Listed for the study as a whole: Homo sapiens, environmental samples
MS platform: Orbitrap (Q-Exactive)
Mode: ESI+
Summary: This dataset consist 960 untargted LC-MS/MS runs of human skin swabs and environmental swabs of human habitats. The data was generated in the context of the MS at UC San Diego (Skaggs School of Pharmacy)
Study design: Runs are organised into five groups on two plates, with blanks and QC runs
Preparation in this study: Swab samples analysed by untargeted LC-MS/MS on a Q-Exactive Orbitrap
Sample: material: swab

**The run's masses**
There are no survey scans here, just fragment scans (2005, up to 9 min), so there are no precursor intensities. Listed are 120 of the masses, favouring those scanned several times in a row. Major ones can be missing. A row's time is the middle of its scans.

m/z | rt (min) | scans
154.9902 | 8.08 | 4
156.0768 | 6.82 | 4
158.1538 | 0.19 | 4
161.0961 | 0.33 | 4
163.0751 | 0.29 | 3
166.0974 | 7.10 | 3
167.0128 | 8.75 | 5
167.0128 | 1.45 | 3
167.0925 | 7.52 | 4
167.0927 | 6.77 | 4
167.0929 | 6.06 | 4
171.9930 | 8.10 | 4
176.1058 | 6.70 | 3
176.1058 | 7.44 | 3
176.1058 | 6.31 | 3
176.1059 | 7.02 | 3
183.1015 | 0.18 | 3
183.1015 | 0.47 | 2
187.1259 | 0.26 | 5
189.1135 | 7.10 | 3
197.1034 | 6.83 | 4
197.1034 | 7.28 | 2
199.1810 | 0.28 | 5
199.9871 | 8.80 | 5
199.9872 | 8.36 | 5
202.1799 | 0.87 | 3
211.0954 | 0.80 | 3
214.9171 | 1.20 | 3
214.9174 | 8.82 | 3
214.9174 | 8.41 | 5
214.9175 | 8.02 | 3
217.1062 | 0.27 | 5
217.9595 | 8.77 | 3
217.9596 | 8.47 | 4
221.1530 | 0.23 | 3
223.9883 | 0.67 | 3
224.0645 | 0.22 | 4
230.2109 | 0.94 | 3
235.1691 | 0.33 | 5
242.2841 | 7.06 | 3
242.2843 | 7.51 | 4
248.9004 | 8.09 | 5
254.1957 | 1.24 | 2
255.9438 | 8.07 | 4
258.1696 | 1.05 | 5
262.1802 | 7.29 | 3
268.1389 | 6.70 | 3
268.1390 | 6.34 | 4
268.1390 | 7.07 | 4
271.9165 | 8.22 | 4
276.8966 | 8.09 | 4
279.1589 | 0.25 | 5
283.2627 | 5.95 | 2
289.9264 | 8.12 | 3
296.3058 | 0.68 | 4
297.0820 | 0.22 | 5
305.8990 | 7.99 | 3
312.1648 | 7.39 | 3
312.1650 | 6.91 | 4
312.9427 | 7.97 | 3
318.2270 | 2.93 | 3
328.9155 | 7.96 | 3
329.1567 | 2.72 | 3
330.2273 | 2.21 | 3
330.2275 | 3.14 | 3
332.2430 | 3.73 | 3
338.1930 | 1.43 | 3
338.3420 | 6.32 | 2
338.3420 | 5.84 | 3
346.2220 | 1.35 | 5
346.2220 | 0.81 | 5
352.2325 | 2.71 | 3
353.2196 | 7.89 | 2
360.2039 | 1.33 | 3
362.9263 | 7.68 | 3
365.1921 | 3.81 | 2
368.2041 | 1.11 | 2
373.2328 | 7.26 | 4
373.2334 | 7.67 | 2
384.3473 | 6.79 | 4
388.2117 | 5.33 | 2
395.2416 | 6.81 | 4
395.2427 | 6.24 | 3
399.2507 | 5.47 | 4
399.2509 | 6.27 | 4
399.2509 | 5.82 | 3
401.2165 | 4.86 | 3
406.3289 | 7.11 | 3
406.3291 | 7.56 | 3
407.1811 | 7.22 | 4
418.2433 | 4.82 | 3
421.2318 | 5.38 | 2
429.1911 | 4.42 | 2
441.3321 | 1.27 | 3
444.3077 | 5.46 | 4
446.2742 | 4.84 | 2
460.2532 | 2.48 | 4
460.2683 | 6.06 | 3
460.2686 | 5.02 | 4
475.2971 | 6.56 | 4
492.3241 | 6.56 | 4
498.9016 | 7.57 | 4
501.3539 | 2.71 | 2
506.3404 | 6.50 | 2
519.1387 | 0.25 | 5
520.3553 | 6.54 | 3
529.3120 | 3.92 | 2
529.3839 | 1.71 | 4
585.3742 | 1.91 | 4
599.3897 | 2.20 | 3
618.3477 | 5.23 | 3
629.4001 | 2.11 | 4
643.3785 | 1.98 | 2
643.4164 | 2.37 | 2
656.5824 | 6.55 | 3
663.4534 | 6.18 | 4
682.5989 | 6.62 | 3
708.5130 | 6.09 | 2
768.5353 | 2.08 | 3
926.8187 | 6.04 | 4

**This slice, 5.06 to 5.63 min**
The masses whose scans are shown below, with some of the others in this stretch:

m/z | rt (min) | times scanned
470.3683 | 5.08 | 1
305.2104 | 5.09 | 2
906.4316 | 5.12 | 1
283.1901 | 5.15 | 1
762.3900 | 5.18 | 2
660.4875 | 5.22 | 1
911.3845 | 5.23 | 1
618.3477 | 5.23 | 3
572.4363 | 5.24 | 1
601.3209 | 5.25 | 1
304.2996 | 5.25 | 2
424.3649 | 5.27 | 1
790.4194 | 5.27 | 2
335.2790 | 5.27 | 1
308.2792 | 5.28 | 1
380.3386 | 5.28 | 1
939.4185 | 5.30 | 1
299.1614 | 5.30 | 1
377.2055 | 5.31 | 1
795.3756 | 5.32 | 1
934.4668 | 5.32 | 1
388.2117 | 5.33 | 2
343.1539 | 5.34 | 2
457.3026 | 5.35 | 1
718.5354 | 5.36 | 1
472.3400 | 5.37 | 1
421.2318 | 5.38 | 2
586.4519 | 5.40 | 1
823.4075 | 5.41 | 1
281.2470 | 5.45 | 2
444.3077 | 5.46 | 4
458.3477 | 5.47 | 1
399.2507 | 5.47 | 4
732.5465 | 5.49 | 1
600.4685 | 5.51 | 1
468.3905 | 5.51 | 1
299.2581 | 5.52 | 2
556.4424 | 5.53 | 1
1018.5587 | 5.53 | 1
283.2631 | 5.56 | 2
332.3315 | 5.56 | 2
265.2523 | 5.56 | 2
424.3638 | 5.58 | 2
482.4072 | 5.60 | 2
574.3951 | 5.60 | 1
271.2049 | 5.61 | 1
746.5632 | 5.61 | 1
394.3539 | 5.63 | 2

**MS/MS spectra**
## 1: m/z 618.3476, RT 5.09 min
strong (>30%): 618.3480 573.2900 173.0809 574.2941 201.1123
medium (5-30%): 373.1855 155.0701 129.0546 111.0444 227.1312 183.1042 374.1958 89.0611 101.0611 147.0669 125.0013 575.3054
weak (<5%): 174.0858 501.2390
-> Tentatively (AA-BD)3 cyclic, O=C1CCCCC(=O)OCCCCOC(=O)CCCCC(=O)OCCCCOC(=O)CCCCC(=O)OCCCCO1 (C30H48O12, [M+NH4]+). This scan alone may not settle the call.
Fragment ions:
- m/z 618.3480 C30H52NO12+ precursor
- m/z 575.3054 C28H47O12+
- m/z 573.2900 C28H45O12+
- m/z 374.1958 C18H30O8+•
- m/z 373.1855 C18H29O8+
- m/z 227.1312 C15H17NO+•
- m/z 201.1123 C10H17O4+
- m/z 183.1042 C13H13N+•
- m/z 173.0809 C8H13O4+
- m/z 155.0701 C8H11O3+
- m/z 129.0546 C6H9O3+
- m/z 111.0444 C6H7O2+
Candidates for C30H48O12 [M+NH4]+, with the chance of each:
- (AA-BD)3 cyclic, O=C1CCCCC(=O)OCCCCOC(=O)CCCCC(=O)OCCCCOC(=O)CCCCC(=O)OCCCCO1 68%
- something else 32%

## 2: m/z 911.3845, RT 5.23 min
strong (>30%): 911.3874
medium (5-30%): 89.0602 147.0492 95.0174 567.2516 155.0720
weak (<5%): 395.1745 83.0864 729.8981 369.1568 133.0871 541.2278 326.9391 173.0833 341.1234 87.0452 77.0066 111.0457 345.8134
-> Small ions: 133.0871 C6H13O3+, 89.0602 C4H9O2+, 87.0452 C4H7O2+, 83.0864 C6H11+. Possible markers: 133.0871 (polyethylene glycol unit), 89.0602 (polyethylene glycol unit). No formula scored well. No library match.

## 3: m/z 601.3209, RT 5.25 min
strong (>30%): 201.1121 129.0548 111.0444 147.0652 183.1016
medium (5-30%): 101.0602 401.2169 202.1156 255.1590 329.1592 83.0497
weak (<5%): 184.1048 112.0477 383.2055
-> Comes out with scan 1, and the two masses fit one molecule, C30H48O12, as [M+NH4]+ there and [M+H]+ here. [M+H]+ of C30H48O12, probably (AA-BD)3 cyclic, O=C1CCCCC(=O)OCCCCOC(=O)CCCCC(=O)OCCCCOC(=O)CCCCC(=O)OCCCCO1. Likely class: Carboxylic acids and derivatives.
Fragment ions:
- m/z 401.2169 C20H33O8+
- m/z 329.1592 C16H25O7+
- m/z 255.1590 C14H23O4+
- m/z 201.1121 C10H17O4+
- m/z 183.1016 C10H15O3+
- m/z 147.0652 C6H11O4+
- m/z 129.0548 C6H9O3+
- m/z 111.0444 C6H7O2+
- m/z 101.0602 C5H9O2+
- m/z 83.0497 C5H7O+
Candidates for C30H48O12 [M+H]+, with the chance of each:
- (AA-BD)3 cyclic, O=C1CCCCC(=O)OCCCCOC(=O)CCCCC(=O)OCCCCOC(=O)CCCCC(=O)OCCCCO1 81%
- something else 19%

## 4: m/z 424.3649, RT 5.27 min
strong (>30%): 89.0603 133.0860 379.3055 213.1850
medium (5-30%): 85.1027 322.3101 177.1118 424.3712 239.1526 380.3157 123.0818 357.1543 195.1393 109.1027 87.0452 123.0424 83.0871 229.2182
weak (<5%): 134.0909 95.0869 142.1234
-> [M+NH4]+ of C22H46O6; a weak lead is Laureth-5, CCCCCCCCCCCCOCCOCCOCCOCCOCCO or something close to it. Likely class: Organooxygen compounds.
Fragment ions:
- m/z 379.3055 C20H43O6+
- m/z 322.3101 C21H40NO+
- m/z 213.1850 C13H25O2+
- m/z 195.1393 C12H19O2+
- m/z 123.0818 C8H11O+
- m/z 87.0452 C4H7O2+

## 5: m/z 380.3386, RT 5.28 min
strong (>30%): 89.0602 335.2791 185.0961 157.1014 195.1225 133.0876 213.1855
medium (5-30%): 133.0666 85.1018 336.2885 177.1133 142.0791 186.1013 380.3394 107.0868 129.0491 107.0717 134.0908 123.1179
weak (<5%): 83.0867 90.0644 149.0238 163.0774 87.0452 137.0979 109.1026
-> [M+NH4]+ of C20H42O5; probably 3,6,9,12-Tetraoxatetracosan-1-ol, CCCCCCCCCCCCOCCOCCOCCOCCO or a near isomer. Likely class: Organooxygen compounds.
Fragment ions:
- m/z 380.3394 C20H46NO5+ precursor
- m/z 335.2791 C18H39O5+
- m/z 195.1225 C8H19O5+
- m/z 107.0868 C8H11+
- m/z 87.0452 C4H7O2+
- m/z 85.1018 C6H13+
- m/z 83.0867 C6H11+

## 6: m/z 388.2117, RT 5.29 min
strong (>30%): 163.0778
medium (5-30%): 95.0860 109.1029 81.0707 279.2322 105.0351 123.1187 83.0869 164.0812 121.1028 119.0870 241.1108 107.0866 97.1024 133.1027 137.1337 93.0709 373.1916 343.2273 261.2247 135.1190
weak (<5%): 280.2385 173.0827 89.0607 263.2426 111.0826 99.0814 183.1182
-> The ion is C22H30NO5+. This scan alone may not settle the call. Much of the strong signal is not assigned to this ion.

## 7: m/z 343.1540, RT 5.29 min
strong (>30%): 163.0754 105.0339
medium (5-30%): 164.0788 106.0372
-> Tentatively Di(propylene glycol) dibenzoate, CC(COCC(C)OC(=O)c1ccccc1)OC(=O)c1ccccc1 (C20H22O5, [M+H]+). Likely class: Benzene and substituted derivatives.
Fragment ions:
- m/z 163.0754 C10H11O2+
- m/z 105.0339 C7H5O+
Candidates for C20H22O5 [M+H]+, with the chance of each:
- Di(propylene glycol) dibenzoate, CC(COCC(C)OC(=O)c1ccccc1)OC(=O)c1ccccc1 61%
- 2-(2-benzoyloxypropoxy)propyl benzoate, CC(COC(=O)c1ccccc1)OCC(C)OC(=O)c1ccccc1 11%
- 3-(3-benzoyloxypropoxy)propyl benzoate, O=C(OCCCOCCCOC(=O)c1ccccc1)c1ccccc1 10%
- 2-(1-benzoyloxypropan-2-yloxy)propyl benzoate, CC(COC(=O)c1ccccc1)OC(C)COC(=O)c1ccccc1 9%
- something else 9%

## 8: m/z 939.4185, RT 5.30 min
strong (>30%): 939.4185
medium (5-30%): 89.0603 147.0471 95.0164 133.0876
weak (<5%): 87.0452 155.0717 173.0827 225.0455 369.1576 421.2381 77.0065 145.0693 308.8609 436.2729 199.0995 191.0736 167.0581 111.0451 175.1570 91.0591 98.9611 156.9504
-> Small ions: 111.0451 C6H7O2+, 89.0603 C4H9O2+, 87.0452 C4H7O2+. Possible markers: 89.0603 (polyethylene glycol unit). No formula scored well. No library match.

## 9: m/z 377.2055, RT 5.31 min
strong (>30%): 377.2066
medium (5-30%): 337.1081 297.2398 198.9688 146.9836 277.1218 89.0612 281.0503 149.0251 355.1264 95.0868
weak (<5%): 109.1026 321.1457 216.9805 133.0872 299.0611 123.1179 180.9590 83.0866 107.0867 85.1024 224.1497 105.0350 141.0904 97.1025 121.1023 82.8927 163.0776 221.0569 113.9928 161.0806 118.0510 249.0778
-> Precursor loses HPO3 to 297.2398. Small ions: 133.0872 C6H13O3+, 121.1023 C9H13+, 118.0510 C4H8NO3+, 107.0867 C8H11+, 83.0866 C6H11+. Possible markers: 133.0872 (polyethylene glycol unit). No formula scored well. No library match.

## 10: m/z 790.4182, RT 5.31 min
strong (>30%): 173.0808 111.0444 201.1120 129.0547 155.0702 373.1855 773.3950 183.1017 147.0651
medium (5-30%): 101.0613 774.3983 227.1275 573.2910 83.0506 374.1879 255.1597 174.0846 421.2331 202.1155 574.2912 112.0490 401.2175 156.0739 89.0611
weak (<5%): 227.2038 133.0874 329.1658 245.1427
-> Precursor loses NH3 to 773.3950. Small ions: 111.0444 C6H7O2+. No formula scored well. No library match.

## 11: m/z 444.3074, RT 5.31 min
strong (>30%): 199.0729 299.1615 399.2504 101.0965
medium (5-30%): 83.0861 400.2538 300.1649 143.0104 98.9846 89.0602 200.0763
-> Ion C20H47NO7P+, likely [M+NH4]+ of C20H43O7P; structure open.
Fragment ions:
- m/z 399.2504 C18H40O7P+
- m/z 299.1615 C12H28O6P+
- m/z 199.0729 C6H16O5P+
- m/z 143.0104 C2H8O5P+
- m/z 101.0965 C6H13O+
- m/z 98.9846 H4O4P+
- m/z 89.0602 C4H9O2+
- m/z 83.0861 C6H11+
Candidates for C20H43O7P [M+NH4]+, with the chance of each:
- CCCCCCOCCOP(=O)(OCCOCCCC)OCCOCCCC (in silico) 10%
- something else 90%

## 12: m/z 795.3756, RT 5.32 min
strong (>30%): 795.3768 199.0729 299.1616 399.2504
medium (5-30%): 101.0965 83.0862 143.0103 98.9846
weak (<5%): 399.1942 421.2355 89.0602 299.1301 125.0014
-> Small ions: 101.0965 C6H13O+, 89.0602 C4H9O2+, 83.0862 C6H11+. No formula scored well. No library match.

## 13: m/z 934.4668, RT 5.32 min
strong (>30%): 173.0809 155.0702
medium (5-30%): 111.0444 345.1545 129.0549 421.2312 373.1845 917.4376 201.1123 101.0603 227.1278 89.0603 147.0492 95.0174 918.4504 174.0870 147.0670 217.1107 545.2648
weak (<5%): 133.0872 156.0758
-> Small ions: 111.0444 C6H7O2+, 101.0603 C5H9O2+, 89.0603 C4H9O2+. No formula scored well. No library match.

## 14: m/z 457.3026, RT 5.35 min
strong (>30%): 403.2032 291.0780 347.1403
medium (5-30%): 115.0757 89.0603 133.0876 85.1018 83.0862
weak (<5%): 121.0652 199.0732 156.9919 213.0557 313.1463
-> Small ions: 115.0757 C6H11O2+, 89.0603 C4H9O2+, 85.1018 C6H13+, 83.0862 C6H11+. No formula scored well. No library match.

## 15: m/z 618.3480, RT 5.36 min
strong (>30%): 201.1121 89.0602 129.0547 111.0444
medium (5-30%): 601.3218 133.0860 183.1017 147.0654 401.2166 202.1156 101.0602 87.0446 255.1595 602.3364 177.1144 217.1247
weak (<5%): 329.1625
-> Comes out with scan 3, and the two masses fit one molecule, C30H48O12, as [M+H]+ there and [M+NH4]+ here. [M+NH4]+ of C30H48O12, probably (AA-BD)3 cyclic, O=C1CCCCC(=O)OCCCCOC(=O)CCCCC(=O)OCCCCOC(=O)CCCCC(=O)OCCCCO1. Likely class: Carboxylic acids and derivatives.
Fragment ions:
- m/z 601.3218 C30H49O12+
- m/z 401.2166 C20H33O8+
- m/z 255.1595 C14H23O4+
- m/z 201.1121 C10H17O4+
- m/z 183.1017 C10H15O3+
- m/z 147.0654 C6H11O4+
- m/z 133.0860 C6H13O3+
- m/z 129.0547 C6H9O3+
- m/z 111.0444 C6H7O2+
- m/z 101.0602 C5H9O2+
- m/z 89.0602 C4H9O2+
- m/z 87.0446 C4H7O2+
Candidates for C30H48O12 [M+NH4]+, with the chance of each:
- (AA-BD)3 cyclic, O=C1CCCCC(=O)OCCCCOC(=O)CCCCC(=O)OCCCCOC(=O)CCCCC(=O)OCCCCO1 77%
- something else 23%

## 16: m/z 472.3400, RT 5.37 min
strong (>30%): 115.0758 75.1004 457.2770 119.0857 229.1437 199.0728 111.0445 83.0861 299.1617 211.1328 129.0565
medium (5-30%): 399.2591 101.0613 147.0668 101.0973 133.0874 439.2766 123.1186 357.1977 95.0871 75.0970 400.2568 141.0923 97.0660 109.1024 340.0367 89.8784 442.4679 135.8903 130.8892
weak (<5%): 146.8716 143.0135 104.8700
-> Small ions: 141.0923 C8H13O2+, 119.0857 C9H11+, 115.0758 C6H11O2+, 111.0445 C6H7O2+, 83.0861 C6H11+. No formula scored well. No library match.

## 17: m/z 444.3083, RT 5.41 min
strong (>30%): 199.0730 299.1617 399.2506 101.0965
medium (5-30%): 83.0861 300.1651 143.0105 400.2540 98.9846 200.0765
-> Ion C20H47NO7P+, likely [M+NH4]+ of C20H43O7P; structure open.
Fragment ions:
- m/z 399.2506 C18H40O7P+
- m/z 299.1617 C12H28O6P+
- m/z 199.0730 C6H16O5P+
- m/z 143.0105 C2H8O5P+
- m/z 101.0965 C6H13O+
- m/z 98.9846 H4O4P+
- m/z 83.0861 C6H11+
Candidates for C20H43O7P [M+NH4]+, with the chance of each:
- CCCCCCOCCOP(=O)(OCCOCCCC)OCCOCCCC (in silico) 10%
- something else 90%

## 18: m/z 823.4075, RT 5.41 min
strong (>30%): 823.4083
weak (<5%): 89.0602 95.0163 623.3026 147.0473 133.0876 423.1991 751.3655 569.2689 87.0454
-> Ion formula probably C40H64NaO16+.
Fragment ions:
- m/z 823.4083 C40H64NaO16+ precursor
- m/z 623.3026 C30H48NaO12+
- m/z 423.1991 C20H32NaO8+
- m/z 89.0602 C4H9O2+

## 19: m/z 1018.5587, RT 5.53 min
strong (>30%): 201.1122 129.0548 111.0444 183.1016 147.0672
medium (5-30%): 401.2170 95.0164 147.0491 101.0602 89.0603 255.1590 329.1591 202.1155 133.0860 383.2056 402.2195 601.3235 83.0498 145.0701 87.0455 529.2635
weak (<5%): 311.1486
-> Ion C50H84NO20+, likely [M+NH4]+ of C50H80O20; structure open.
Fragment ions:
- m/z 601.3235 C30H49O12+
- m/z 401.2170 C20H33O8+
- m/z 383.2056 C20H31O7+
- m/z 329.1591 C16H25O7+
- m/z 311.1486 C16H23O6+
- m/z 255.1590 C14H23O4+
- m/z 201.1122 C10H17O4+
- m/z 183.1016 C10H15O3+
- m/z 133.0860 C6H13O3+
- m/z 129.0548 C6H9O3+
- m/z 111.0444 C6H7O2+
- m/z 101.0602 C5H9O2+
- m/z 89.0603 C4H9O2+
- m/z 83.0498 C5H7O+
Candidates for C50H80O20 [M+NH4]+, with the chance of each:
- O=C1CCCCC(=O)OCCCCOC(=O)CCCCC(=O)OCCCCOC(=O)CCCCC(=O)OCCCCOC(=O)CCCCC(=O)OCCCCOC(=O)CCCCC(=O)OCCCCO1 24%
- something else 76%

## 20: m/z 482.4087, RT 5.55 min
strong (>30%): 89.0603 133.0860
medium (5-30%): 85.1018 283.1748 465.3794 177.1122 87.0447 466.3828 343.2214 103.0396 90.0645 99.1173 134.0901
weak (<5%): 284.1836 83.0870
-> Small ions: 103.0396 C4H7O3+, 99.1173 C7H15+, 89.0603 C4H9O2+, 87.0447 C4H7O2+, 85.1018 C6H13+. Possible markers: 89.0603 (polyethylene glycol unit). No formula scored well. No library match.

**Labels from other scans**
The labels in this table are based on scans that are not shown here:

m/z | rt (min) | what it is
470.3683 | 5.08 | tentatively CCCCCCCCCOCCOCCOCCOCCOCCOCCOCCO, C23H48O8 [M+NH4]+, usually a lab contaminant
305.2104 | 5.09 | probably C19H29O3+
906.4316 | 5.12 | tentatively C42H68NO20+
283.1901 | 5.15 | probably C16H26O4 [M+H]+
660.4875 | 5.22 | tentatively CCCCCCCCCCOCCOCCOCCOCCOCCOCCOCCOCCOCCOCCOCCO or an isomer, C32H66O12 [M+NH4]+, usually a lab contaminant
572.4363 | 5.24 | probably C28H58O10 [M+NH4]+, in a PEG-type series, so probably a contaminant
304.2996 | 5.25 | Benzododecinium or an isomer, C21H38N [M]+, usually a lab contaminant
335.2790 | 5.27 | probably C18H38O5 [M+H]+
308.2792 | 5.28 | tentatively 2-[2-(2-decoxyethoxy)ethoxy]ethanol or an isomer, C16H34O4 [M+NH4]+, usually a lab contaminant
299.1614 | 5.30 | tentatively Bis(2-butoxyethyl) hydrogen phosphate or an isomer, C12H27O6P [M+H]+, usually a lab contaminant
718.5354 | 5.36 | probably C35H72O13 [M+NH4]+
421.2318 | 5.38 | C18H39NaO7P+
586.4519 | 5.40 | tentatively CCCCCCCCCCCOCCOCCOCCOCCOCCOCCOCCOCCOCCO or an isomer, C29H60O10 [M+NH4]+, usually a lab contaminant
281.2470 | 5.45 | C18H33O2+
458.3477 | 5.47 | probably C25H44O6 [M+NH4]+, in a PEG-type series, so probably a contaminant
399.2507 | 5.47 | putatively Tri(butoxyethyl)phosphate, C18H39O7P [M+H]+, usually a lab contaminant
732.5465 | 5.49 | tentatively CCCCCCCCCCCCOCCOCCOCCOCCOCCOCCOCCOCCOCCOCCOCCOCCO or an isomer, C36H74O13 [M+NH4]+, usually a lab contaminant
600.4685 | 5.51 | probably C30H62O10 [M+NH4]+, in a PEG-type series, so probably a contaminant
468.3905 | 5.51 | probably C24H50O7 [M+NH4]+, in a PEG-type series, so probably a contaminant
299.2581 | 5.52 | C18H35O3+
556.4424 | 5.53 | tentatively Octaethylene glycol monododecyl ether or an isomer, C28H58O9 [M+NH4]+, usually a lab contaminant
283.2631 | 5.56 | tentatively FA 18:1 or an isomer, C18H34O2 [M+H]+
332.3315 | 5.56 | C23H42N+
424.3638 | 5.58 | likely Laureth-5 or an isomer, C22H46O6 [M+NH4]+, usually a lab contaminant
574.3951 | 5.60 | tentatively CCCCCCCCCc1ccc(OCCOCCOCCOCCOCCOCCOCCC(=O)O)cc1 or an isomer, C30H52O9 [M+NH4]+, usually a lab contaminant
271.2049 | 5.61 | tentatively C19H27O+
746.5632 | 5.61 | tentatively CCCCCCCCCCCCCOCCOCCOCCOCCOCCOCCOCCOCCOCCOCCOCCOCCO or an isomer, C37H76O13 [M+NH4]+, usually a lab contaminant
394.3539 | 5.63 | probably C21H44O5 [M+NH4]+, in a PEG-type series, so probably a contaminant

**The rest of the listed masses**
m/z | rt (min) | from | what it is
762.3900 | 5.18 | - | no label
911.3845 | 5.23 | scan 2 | no label
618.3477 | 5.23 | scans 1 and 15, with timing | probably [M+NH4]+ of the molecule that gives 601.3209 (likely (AA-BD)3 cyclic), usually a lab contaminant
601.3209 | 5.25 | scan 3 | likely (AA-BD)3 cyclic, C30H48O12 [M+H]+, usually a lab contaminant
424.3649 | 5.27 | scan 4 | tentatively Laureth-5 or an isomer, C22H46O6 [M+NH4]+, usually a lab contaminant
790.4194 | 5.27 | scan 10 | no label
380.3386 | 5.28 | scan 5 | likely 3,6,9,12-Tetraoxatetracosan-1-ol or an isomer, C20H42O5 [M+NH4]+, usually a lab contaminant
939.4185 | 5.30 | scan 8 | no label
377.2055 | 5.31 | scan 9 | no label
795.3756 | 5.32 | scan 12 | no label
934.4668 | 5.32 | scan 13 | no label
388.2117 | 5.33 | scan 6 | probably C22H30NO5+ (the spectrum may be mixed)
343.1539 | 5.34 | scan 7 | tentatively Di(propylene glycol) dibenzoate, C20H22O5 [M+H]+, usually a lab contaminant
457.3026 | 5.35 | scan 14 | no label
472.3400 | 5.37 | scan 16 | no label
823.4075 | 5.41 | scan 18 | tentatively C40H64NaO16+
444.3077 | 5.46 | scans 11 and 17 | probably C20H43O7P [M+NH4]+
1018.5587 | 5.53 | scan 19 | probably C50H80O20 [M+NH4]+
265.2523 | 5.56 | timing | probably [M+H-H2O]+ of the molecule that gives 283.2631 (tentatively FA 18:1 or an isomer)
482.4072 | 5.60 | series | likely an ethoxylated polymer, one of a series 44.026 Da apart in neutral mass

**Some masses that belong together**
- At 5.25 min, 2 masses probably come from one molecule, likely (AA-BD)3 cyclic (C30H48O12), usually a lab contaminant: 601.3209 [M+H]+ and 618.3477 [M+NH4]+.
- At 5.56 min, 2 masses probably come from one molecule, tentatively FA 18:1 or an isomer (C18H34O2): 283.2631 [M+H]+ and 265.2523 [M+H-H2O]+.